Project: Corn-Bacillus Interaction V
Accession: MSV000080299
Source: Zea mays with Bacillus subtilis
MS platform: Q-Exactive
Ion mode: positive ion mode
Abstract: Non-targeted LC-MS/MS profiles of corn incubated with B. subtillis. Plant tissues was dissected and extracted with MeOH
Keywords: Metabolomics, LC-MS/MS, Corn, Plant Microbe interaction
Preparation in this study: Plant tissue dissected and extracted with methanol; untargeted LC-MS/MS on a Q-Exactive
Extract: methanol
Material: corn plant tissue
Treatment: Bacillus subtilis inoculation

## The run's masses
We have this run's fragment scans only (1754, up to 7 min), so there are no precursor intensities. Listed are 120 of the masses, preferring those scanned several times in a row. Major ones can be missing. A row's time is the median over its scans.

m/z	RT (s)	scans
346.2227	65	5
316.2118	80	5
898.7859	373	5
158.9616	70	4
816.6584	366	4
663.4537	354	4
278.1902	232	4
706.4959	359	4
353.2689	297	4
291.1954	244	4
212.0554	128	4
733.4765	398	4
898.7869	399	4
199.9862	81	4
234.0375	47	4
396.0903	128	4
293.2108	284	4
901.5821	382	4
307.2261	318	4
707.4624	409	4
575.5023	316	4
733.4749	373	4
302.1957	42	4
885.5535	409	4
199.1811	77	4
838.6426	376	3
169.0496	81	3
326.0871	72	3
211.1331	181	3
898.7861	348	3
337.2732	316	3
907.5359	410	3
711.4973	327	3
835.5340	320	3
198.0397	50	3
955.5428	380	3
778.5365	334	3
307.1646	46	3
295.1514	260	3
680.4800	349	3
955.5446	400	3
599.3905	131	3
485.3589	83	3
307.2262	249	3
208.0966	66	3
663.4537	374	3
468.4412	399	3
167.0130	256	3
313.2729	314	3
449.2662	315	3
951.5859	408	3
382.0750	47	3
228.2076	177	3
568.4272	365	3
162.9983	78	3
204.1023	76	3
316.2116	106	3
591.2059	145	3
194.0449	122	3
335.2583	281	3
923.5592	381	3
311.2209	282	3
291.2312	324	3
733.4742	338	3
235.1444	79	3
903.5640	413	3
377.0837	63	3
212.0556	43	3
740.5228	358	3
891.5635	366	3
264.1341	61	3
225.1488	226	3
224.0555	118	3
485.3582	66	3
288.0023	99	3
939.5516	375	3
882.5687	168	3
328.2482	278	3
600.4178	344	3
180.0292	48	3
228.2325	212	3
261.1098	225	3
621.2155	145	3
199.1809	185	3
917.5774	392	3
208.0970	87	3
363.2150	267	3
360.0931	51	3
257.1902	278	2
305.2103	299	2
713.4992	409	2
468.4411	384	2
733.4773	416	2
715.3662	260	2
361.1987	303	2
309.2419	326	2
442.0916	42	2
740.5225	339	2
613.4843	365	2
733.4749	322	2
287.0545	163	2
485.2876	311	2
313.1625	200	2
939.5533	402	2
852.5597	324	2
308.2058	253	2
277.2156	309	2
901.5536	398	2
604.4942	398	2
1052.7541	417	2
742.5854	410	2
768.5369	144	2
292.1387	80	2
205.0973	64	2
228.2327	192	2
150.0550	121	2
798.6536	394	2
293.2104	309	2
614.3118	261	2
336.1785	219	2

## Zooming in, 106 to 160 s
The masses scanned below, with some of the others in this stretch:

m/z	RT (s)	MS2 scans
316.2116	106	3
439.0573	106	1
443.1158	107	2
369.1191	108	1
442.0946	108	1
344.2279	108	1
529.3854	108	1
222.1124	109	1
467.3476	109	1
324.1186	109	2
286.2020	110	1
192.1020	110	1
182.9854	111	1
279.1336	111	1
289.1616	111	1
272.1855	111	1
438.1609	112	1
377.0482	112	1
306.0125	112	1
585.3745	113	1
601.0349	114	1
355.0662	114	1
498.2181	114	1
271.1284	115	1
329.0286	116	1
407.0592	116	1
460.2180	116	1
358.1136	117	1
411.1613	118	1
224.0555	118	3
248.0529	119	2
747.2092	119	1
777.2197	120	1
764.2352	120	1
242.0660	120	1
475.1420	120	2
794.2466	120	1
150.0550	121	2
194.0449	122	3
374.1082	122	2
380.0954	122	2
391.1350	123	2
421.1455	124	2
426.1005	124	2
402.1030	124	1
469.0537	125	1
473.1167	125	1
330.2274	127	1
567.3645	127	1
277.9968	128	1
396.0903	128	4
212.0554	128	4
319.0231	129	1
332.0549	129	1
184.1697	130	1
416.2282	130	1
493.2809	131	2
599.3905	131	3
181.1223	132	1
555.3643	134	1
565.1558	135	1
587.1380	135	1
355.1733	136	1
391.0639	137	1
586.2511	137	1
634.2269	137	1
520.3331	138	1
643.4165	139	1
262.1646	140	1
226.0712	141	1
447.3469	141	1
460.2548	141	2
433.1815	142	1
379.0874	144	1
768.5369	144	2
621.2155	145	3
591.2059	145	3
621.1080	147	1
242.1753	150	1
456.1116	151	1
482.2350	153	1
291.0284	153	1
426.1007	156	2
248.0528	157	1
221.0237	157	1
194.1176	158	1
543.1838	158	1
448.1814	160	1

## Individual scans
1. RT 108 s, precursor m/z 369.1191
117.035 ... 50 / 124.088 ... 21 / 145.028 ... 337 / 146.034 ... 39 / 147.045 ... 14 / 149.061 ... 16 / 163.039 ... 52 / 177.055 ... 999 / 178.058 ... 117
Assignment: [M+H]+ of C17H20O9; best candidate, uncertain: 3-O-Feruloylquinic acid, COc1cc(C=CC(=O)OC2CC(O)(C(=O)O)CC(O)C2O)ccc1O. Likely class: Organooxygen compounds.
Peak formulas, by exact mass: 145.028 = C9H5O2+; 163.039 = C9H7O3+; 177.055 = C10H9O3+
Chance of each structure for C17H20O9 [M+H]+: 3-O-Feruloylquinic acid, COc1cc(C=CC(=O)OC2CC(O)(C(=O)O)CC(O)C2O)ccc1O: 0.69; COc1ccc(C=CC(=O)OC2CC(O)(C(=O)O)CC(O)C2O)cc1O: 0.08; 4-Feruloylquinic acid, COc1cc(C=CC(=O)OC2C(O)CC(O)(C(=O)O)CC2O)ccc1O: 0.04; something else: 0.19

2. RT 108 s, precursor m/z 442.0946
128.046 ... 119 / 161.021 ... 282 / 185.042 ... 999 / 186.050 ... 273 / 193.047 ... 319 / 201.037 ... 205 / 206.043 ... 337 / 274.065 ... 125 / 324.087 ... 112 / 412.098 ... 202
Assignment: Formula candidates: C14H24N3O9S2+ 0.33.

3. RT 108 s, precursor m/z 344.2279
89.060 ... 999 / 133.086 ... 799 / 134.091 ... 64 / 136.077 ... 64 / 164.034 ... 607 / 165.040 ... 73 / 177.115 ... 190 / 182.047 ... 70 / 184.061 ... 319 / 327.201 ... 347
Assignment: Likely heptaethylene glycol, OCCOCCOCCOCCOCCOCCOCCO (C14H30O8, [M+NH4]+). Likely class: Organooxygen compounds.
Peak formulas, by exact mass: 89.060 = C4H9O2+ (piece *CCOCCO); 133.086 = C6H13O3+ (piece *CCOCCOCCO); 177.115 = C11H15NO+•; 327.201 = C14H31O8+ (loss of NH3)
Chance of each structure for C14H30O8 [M+NH4]+: heptaethylene glycol, OCCOCCOCCOCCOCCOCCOCCO: 0.82; something else: 0.18

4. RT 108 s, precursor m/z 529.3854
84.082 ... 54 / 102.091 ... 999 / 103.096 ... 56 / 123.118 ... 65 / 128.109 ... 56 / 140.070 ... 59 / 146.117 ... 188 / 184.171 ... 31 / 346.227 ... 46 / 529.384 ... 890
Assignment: Ion C28H53N2O7+, likely [M+H]+ of C28H52N2O7; structure open.
Peak formulas, by exact mass: 84.082 = C5H10N+; 102.091 = C5H12NO+; 140.070 = C7H10NO2+; 146.117 = C7H16NO2+; 529.384 = precursor

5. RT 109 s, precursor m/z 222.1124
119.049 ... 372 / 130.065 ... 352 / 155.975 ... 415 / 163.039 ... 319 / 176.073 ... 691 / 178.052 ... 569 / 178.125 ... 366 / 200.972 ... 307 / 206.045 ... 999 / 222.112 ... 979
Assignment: Ion C12H16NO3+, likely [M+H]+ of C12H15NO3; structure open. Much of the strong signal is not assigned to this ion.

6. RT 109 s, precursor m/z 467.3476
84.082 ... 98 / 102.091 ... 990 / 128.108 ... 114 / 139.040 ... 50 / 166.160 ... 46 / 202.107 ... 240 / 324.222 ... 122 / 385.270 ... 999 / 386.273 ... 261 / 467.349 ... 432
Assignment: Ion formula probably C26H47N2O5+. This ion alone may not settle the call.
Peak formulas, by exact mass: 84.082 = C5H10N+; 102.091 = C5H12NO+; 139.040 = C7H7O3+; 202.107 = C9H16NO4+; 385.270 = C20H37N2O5+ (loss of C6H10); 467.349 = precursor

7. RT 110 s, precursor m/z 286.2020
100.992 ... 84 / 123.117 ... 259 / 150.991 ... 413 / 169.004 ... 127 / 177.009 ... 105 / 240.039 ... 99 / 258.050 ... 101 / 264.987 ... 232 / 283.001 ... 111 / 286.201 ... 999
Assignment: Ion formula probably C15H28NO4+.

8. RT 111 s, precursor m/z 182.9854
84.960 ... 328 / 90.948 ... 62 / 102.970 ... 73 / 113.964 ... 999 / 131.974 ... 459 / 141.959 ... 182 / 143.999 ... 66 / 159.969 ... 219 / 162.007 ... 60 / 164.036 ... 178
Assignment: Reads as inorganic or metal-containing ion.

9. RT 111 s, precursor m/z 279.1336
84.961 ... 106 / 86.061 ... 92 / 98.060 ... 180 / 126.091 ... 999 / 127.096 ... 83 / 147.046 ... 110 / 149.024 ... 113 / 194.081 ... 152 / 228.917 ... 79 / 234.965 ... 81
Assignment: Ion formula probably C14H19N2O4+.
Peak formulas, by exact mass: 86.061 = C4H8NO+; 98.060 = C5H8NO+; 126.091 = C7H12NO+; 149.024 = C8H5O3+; 194.081 = C10H12NO3+ (loss of C4H7NO)

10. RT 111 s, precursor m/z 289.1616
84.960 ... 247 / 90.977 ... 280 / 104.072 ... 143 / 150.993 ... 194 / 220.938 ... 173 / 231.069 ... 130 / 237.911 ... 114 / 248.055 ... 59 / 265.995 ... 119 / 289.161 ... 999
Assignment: Reads as inorganic or metal-containing ion. A better scan would help confirm this.

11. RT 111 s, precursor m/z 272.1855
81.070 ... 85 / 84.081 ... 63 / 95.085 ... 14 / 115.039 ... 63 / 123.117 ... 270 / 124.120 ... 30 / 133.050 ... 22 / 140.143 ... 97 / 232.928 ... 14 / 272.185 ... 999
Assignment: Tentatively COC(=O)CCC(=O)OC1CC(C)(C)NC(C)(C)C1 or a related isomer (C14H25NO4, [M+H]+).
Peak formulas, by exact mass: 81.070 = C6H9+; 84.081 = C5H10N+; 95.085 = C7H11+; 115.039 = C5H7O3+; 123.117 = C9H15+; 133.050 = C5H9O4+; 140.143 = C9H18N+; 272.185 = precursor
Chance of each structure for C14H25NO4 [M+H]+: COC(=O)CCC(=O)OC1CC(C)(C)NC(C)(C)C1: 0.38; CC1(C)CC(OC(=O)CCCC(=O)O)CC(C)(C)N1: 0.37; something else: 0.25

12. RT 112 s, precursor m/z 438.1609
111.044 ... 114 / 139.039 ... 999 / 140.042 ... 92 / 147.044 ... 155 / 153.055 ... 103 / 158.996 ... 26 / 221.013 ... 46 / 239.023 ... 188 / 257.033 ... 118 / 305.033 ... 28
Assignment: Ion C17H28NO12+, likely [M+NH4]+ of C17H24O12; structure open.
Peak formulas, by exact mass: 111.044 = C6H7O2+; 139.039 = C7H7O3+; 147.044 = C9H7O2+; 153.055 = C8H9O3+

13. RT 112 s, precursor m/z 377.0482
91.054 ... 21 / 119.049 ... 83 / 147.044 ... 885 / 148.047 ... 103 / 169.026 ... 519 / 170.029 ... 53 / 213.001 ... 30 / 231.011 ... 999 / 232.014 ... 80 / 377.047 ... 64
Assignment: [M+Na]+ of C15H14O10; best candidate, uncertain: O=C(O)CC(O)(C(=O)O)C(OC(=O)C=Cc1ccc(O)cc1)C(=O)O.
Peak formulas, by exact mass: 119.049 = C8H7O+; 147.044 = C9H7O2+; 169.026 = C9H6NaO2+; 231.011 = C6H8NaO8+; 377.047 = precursor
Chance of each structure for C15H14O10 [M+Na]+: O=C(O)CC(O)(C(=O)O)C(OC(=O)C=Cc1ccc(O)cc1)C(=O)O: 0.61; something else: 0.39

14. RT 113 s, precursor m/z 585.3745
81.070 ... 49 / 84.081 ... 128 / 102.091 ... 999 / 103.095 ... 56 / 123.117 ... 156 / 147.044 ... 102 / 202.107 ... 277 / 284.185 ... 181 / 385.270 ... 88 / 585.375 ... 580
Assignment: Ion formula probably C30H53N2O9+.
Peak formulas, by exact mass: 81.070 = C6H9+; 84.081 = C5H10N+; 102.091 = C5H12NO+; 123.117 = C9H15+; 147.044 = C9H7O2+; 202.107 = C9H16NO4+; 284.185 = C15H26NO4+; 385.270 = C20H37N2O5+; 585.375 = precursor
Chance of each structure for C30H52N2O9 [M+H]+: CC1(C)CC(OC(=O)CCC(=O)OC2CC(C)(C)N(CCOC(=O)CCC(=O)O)C(C)(C)C2)CC(C)(C)N1CCO (in silico): 0.10; something else: 0.90

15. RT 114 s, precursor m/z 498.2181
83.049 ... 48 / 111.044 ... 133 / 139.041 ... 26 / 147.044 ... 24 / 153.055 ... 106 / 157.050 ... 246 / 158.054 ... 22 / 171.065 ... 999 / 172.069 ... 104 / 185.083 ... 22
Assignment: Ion C20H36NO13+, likely [M+NH4]+ of C20H32O13; structure open.
Peak formulas, by exact mass: 83.049 = C5H7O+; 111.044 = C6H7O2+; 153.055 = C8H9O3+; 157.050 = C7H9O4+; 171.065 = C8H11O4+

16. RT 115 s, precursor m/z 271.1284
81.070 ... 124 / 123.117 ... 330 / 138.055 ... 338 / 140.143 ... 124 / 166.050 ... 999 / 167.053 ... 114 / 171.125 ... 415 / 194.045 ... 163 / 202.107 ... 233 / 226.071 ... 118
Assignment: Ion formula probably C12H19N2O5+. A better scan would help confirm this.
Peak formulas, by exact mass: 81.070 = C6H9+; 123.117 = C9H15+; 138.055 = C7H8NO2+; 140.143 = C9H18N+; 166.050 = C8H8NO3+; 194.045 = C9H8NO4+; 202.107 = C9H16NO4+ (loss of C3H3NO); 226.071 = C10H12NO5+ (loss of C2H7N)

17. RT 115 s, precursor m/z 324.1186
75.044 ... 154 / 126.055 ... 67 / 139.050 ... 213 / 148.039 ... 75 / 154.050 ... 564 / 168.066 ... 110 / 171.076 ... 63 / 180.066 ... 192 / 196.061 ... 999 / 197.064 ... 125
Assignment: Ion formula probably C14H18N3O6+.
Peak formulas, by exact mass: 75.044 = C3H7O2+; 126.055 = C6H8NO2+; 139.050 = C6H7N2O2+; 148.039 = C8H6NO2+; 154.050 = C7H8NO3+; 168.066 = C8H10NO3+; 171.076 = C7H11N2O3+; 180.066 = C9H10NO3+; 196.061 = C9H10NO4+

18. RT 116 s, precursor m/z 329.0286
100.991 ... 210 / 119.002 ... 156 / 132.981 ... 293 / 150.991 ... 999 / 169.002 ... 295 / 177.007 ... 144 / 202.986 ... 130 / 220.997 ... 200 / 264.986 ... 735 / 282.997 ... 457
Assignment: Probably not a sample metabolite as such: calcium adduct ion, CaC10H13N2O8+.

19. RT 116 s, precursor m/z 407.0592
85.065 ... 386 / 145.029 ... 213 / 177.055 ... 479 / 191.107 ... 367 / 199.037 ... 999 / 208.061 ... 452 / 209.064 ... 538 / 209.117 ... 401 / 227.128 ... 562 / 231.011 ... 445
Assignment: Tentatively 2-Feruloylhydroxycitric acid, COc1cc(C=CC(=O)OC(C(=O)O)C(O)(CC(=O)O)C(=O)O)ccc1O or a related isomer (C16H16O11, [M+Na]+).
Peak formulas, by exact mass: 85.065 = C5H9O+; 145.029 = C9H5O2+; 177.055 = C10H9O3+; 191.107 = C12H15O2+; 199.037 = C10H8NaO3+; 231.011 = C6H8NaO8+
Chance of each structure for C16H16O11 [M+Na]+: 2-Feruloylhydroxycitric acid, COc1cc(C=CC(=O)OC(C(=O)O)C(O)(CC(=O)O)C(=O)O)ccc1O: 0.38; something else: 0.62

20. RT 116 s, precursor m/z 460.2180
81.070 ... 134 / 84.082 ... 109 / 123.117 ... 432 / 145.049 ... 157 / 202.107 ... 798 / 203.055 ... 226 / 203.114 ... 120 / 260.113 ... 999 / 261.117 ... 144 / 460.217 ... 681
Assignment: Ion formula probably C21H34NO10+.
Peak formulas, by exact mass: 81.070 = C6H9+; 84.082 = C5H10N+; 123.117 = C9H15+; 145.049 = C6H9O4+; 202.107 = C9H16NO4+; 203.055 = C8H11O6+; 260.113 = C11H18NO6+; 460.217 = precursor
Chance of each structure for C21H33NO10 [M+H]+: CC1(C)CC(OC(=O)CCC(=O)O)CC(C)(C)N1CCOC(=O)CCC(=O)OCC(=O)O (in silico): 0.11; something else: 0.89

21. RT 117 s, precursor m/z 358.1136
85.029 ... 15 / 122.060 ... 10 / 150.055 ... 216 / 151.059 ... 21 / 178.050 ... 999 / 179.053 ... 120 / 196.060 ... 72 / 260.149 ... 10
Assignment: [M+H]+ of C15H19NO9; probably HMBOA + O-Hex, COc1ccc2c(c1)OC(OC1OC(CO)C(O)C(O)C1O)C(=O)N2 or a near isomer.
Peak formulas, by exact mass: 150.055 = C8H8NO2+; 178.050 = C9H8NO3+; 196.060 = C9H10NO4+

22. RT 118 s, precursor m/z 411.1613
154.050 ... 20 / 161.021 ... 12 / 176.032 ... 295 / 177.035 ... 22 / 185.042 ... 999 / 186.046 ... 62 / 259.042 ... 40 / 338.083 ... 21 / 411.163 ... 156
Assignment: Ion formula probably C18H28NaO9+. A better scan would help confirm this.
Peak formulas, by exact mass: 185.042 = C6H10NaO5+; 259.042 = C8H12NaO8+; 411.163 = precursor

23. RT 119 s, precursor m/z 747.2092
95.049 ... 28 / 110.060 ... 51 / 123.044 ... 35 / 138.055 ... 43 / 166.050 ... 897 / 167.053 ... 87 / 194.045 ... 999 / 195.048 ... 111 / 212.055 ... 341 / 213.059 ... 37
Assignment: Ion formula probably C30H39N2O20+. Likely class: Organooxygen compounds.
Peak formulas, by exact mass: 110.060 = C6H8NO+; 138.055 = C7H8NO2+; 166.050 = C8H8NO3+; 194.045 = C9H8NO4+; 212.055 = C9H10NO5+

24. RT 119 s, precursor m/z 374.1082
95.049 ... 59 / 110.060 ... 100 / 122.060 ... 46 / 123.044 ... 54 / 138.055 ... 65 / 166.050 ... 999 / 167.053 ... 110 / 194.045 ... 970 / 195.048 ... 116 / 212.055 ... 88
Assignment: C15H19NO10, [M+H]+: DIMBOA + O-Hex or an isomer (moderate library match). COc1ccc2c(c1)OC(OC1OC(CO)C(O)C(O)C1O)C(=O)N2O. Class: Organic oxygen compounds / Organooxygen compounds.
Peak formulas, by exact mass: 95.049 = C6H7O+; 110.060 = C6H8NO+; 122.060 = C7H8NO+; 138.055 = C7H8NO2+; 166.050 = C8H8NO3+; 194.045 = C9H8NO4+; 212.055 = C9H10NO5+

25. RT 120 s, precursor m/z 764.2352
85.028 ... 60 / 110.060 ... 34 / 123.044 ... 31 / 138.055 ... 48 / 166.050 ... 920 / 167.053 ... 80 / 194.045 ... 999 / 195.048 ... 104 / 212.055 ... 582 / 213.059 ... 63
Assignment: Appears at about the same time as scan 24, and together they fit one molecule, C15H19NO10, as [M+H]+ there and [2M+NH4]+ here. That would make the ion C30H42N3O20+.
Peak formulas, by exact mass: 85.028 = C4H5O2+; 138.055 = C7H8NO2+; 166.050 = C8H8NO3+; 194.045 = C9H8NO4+; 212.055 = C9H10NO5+

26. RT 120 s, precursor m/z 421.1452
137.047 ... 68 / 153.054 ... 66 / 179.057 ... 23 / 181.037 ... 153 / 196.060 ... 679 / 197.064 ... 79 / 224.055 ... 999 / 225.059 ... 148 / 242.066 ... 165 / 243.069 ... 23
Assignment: [M+NH4]+ of C16H21NO11; probably COc1ccc2c(c1OC)OC(OC1OC(CO)C(O)C(O)C1O)C(=O)N2O or a near isomer. Likely class: Organooxygen compounds.
Peak formulas, by exact mass: 153.054 = C8H9O3+; 181.037 = C8H7NO4+•; 196.060 = C9H10NO4+; 224.055 = C10H10NO5+; 242.066 = C10H12NO6+

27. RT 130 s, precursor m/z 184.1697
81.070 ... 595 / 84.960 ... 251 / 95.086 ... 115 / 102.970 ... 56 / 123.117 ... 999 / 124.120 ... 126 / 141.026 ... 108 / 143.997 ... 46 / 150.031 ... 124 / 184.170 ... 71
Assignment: The ion is C11H22NO+.
Peak formulas, by exact mass: 81.070 = C6H9+; 95.086 = C7H11+ (loss of C4H11NO); 123.117 = C9H15+ (loss of C2H7NO); 184.170 = precursor

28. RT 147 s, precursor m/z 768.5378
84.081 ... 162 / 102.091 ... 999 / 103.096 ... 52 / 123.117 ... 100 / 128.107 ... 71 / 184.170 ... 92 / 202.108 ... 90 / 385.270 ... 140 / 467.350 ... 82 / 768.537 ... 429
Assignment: Small ions: 123.117 C9H15+, 102.091 C5H12NO+, 84.081 C5H10N+.

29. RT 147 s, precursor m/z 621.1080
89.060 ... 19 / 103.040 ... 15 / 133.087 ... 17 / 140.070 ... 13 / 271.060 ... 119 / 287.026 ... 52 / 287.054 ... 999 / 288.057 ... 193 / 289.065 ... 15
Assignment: Ion C27H25O17+, likely [M]+ of C27H25O17; structure open.
Peak formulas, by exact mass: 271.060 = C15H11O5+; 287.026 = C7H11O12+; 287.054 = C15H11O6+
Chance of each structure for C27H25O17 [M]+: Cyanidin 3-(3'',6''-dimalonylglucoside), O=C(O)CC(=O)OCC1OC(Oc2cc3c(O)cc(O)cc3[o+]c2-c2ccc(O)c(O)c2)C(O)C(OC(=O)CC(=O)O)C1O: 0.09; O=C(O)CC(=O)OC1OC(CO)C(Oc2cc3c(O)cc(O)cc3[o+]c2-c2ccc(O)c(O)c2)C(O)C1OC(=O)CC(=O)O: 0.07; something else: 0.84

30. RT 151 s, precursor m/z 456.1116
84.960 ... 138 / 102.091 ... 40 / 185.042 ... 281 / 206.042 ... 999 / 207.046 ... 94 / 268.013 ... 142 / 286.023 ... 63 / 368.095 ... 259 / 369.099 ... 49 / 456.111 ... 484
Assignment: The ion is C17H23NNaO12+. This ion alone may not settle the call.
Peak formulas, by exact mass: 102.091 = C5H12NO+; 185.042 = C6H10NaO5+; 206.042 = C8H9NNaO4+; 368.095 = C14H19NNaO9+ (loss of C3H4O3); 456.111 = precursor

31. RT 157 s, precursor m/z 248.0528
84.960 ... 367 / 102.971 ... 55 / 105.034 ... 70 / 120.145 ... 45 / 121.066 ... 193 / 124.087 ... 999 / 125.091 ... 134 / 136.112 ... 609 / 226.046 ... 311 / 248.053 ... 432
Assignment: The ion is C10H11NNaO5+. This ion alone may not settle the call. Much of the strong signal is not assigned to this ion.

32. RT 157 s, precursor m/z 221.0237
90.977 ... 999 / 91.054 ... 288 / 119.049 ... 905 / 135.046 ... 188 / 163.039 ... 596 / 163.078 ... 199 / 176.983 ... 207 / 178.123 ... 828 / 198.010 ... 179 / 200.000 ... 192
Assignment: Unknown.

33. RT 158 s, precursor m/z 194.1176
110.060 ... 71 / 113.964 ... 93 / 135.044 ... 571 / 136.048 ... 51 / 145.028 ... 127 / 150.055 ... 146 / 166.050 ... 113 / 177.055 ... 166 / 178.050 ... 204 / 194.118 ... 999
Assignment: Ion C11H16NO2+, likely [M+H]+ of C11H15NO2; structure open.
Peak formulas, by exact mass: 110.060 = C6H8NO+ (loss of C5H8O); 135.044 = C8H7O2+ (loss of C3H9N); 150.055 = C8H8NO2+ (loss of C3H8); 194.118 = precursor

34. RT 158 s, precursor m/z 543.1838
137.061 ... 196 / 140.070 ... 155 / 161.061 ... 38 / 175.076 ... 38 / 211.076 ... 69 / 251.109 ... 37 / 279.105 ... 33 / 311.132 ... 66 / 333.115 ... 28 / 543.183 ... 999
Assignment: Ion formula probably C26H32NaO11+. A better scan would help confirm this.

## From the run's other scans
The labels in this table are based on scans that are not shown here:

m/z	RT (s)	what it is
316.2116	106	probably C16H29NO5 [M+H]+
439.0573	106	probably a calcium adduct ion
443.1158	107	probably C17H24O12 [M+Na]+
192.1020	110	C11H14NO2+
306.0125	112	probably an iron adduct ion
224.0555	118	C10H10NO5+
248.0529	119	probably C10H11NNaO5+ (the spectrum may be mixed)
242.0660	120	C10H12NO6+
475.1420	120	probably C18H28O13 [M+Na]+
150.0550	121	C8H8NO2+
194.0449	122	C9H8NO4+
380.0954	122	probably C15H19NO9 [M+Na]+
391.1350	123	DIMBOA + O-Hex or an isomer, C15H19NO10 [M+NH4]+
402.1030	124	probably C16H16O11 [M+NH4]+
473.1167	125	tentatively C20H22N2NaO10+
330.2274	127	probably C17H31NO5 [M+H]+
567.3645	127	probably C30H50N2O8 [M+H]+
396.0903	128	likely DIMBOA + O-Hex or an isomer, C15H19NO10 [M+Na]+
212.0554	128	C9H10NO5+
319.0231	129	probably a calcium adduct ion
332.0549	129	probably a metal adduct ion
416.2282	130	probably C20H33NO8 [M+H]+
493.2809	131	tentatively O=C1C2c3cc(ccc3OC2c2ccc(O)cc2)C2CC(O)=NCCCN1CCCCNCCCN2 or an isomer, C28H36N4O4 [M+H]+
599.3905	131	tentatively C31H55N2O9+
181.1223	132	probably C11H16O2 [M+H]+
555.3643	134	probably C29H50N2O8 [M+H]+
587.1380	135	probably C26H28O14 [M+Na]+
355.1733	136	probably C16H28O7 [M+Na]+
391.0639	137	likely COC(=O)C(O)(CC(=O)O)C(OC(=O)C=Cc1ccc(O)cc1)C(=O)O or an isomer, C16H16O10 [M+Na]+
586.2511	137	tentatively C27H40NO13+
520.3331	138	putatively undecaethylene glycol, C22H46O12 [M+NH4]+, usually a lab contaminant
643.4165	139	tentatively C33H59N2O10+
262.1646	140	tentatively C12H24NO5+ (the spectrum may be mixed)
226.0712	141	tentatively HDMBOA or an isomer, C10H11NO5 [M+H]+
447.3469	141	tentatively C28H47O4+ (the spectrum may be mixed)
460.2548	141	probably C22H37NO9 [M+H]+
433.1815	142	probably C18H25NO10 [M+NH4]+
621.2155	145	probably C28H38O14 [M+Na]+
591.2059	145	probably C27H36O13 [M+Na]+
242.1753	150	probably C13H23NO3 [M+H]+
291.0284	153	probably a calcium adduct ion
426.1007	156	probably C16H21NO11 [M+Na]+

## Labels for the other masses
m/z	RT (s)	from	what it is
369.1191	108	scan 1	tentatively 3-O-Feruloylquinic acid, C17H20O9 [M+H]+
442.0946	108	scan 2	unknown
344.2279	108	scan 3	likely heptaethylene glycol, C14H30O8 [M+NH4]+, usually a lab contaminant
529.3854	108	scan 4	probably C28H52N2O7 [M+H]+
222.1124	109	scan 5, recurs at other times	probably C12H15NO3 [M+H]+ (the spectrum may be mixed) (perhaps background, or a peak's tail)
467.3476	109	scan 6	tentatively C26H47N2O5+
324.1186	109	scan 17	tentatively C14H18N3O6+
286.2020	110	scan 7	tentatively C15H28NO4+
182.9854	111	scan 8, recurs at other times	probably an inorganic or metal-containing ion (perhaps background, or a peak's tail)
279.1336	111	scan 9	tentatively C14H19N2O4+
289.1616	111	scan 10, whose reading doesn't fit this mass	unknown
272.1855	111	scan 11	tentatively COC(=O)CCC(=O)OC1CC(C)(C)NC(C)(C)C1 or an isomer, C14H25NO4 [M+H]+, usually a lab contaminant
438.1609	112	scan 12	probably C17H24O12 [M+NH4]+
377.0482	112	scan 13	tentatively O=C(O)CC(O)(C(=O)O)C(OC(=O)C=Cc1ccc(O)cc1)C(=O)O, C15H14O10 [M+Na]+
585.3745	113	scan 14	tentatively C30H53N2O9+
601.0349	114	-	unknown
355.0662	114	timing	probably [M+H]+ of the molecule that gives 377.0482 (C15H14O10)
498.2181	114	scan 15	probably C20H32O13 [M+NH4]+
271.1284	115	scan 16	tentatively C12H19N2O5+
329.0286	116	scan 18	probably a calcium adduct ion
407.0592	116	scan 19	tentatively 2-Feruloylhydroxycitric acid or an isomer, C16H16O11 [M+Na]+
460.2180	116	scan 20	tentatively C21H34NO10+
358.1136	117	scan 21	likely HMBOA + O-Hex or an isomer, C15H19NO9 [M+H]+
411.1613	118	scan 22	tentatively C18H28NaO9+
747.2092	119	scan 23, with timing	probably [2M+H]+ of the molecule that gives 391.1350 (DIMBOA + O-Hex or an isomer)
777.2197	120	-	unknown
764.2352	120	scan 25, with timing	probably [2M+NH4]+ of the molecule that gives 391.1350 (DIMBOA + O-Hex or an isomer)
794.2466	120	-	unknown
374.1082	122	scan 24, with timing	probably [M+H]+ of the molecule that gives 391.1350 (DIMBOA + O-Hex or an isomer)
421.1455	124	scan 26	likely COc1ccc2c(c1OC)OC(OC1OC(CO)C(O)C(O)C1O)C(=O)N2O or an isomer, C16H21NO11 [M+NH4]+
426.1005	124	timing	probably [M+Na]+ of the molecule that gives 421.1455 (C16H21NO11)
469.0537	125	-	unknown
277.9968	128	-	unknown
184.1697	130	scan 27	C11H22NO+
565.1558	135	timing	probably [M+H]+ of the molecule that gives 587.1380 (C26H28O14)
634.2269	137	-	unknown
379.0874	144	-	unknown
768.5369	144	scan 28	unknown
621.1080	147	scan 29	probably C27H25O17 [M]+
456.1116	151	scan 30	probably C17H23NNaO12+
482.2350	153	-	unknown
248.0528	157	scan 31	probably C10H11NNaO5+ (the spectrum may be mixed)
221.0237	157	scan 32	unknown
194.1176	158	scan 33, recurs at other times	probably C11H15NO2 [M+H]+ (perhaps background, or a peak's tail)
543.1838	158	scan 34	tentatively C26H32NaO11+
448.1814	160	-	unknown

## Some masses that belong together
- At 112 s, 2 masses probably come from one molecule, tentatively O=C(O)CC(O)(C(=O)O)C(OC(=O)C=Cc1ccc(O)cc1)C(=O)O (C15H14O10): 377.0482 [M+Na]+ and 355.0662 [M+H]+.
- At 123 s, 4 masses probably come from one molecule, DIMBOA + O-Hex or an isomer (C15H19NO10): 391.1350 [M+NH4]+, 374.1082 [M+H]+, 747.2092 [2M+H]+ and 764.2352 [2M+NH4]+.
- At 124 s, 2 masses probably come from one molecule, likely COc1ccc2c(c1OC)OC(OC1OC(CO)C(O)C(O)C1O)C(=O)N2O or an isomer (C16H21NO11): 421.1455 [M+NH4]+ and 426.1005 [M+Na]+.
- At 135 s, 2 masses probably come from one molecule, C26H28O14: 587.1380 [M+Na]+ and 565.1558 [M+H]+.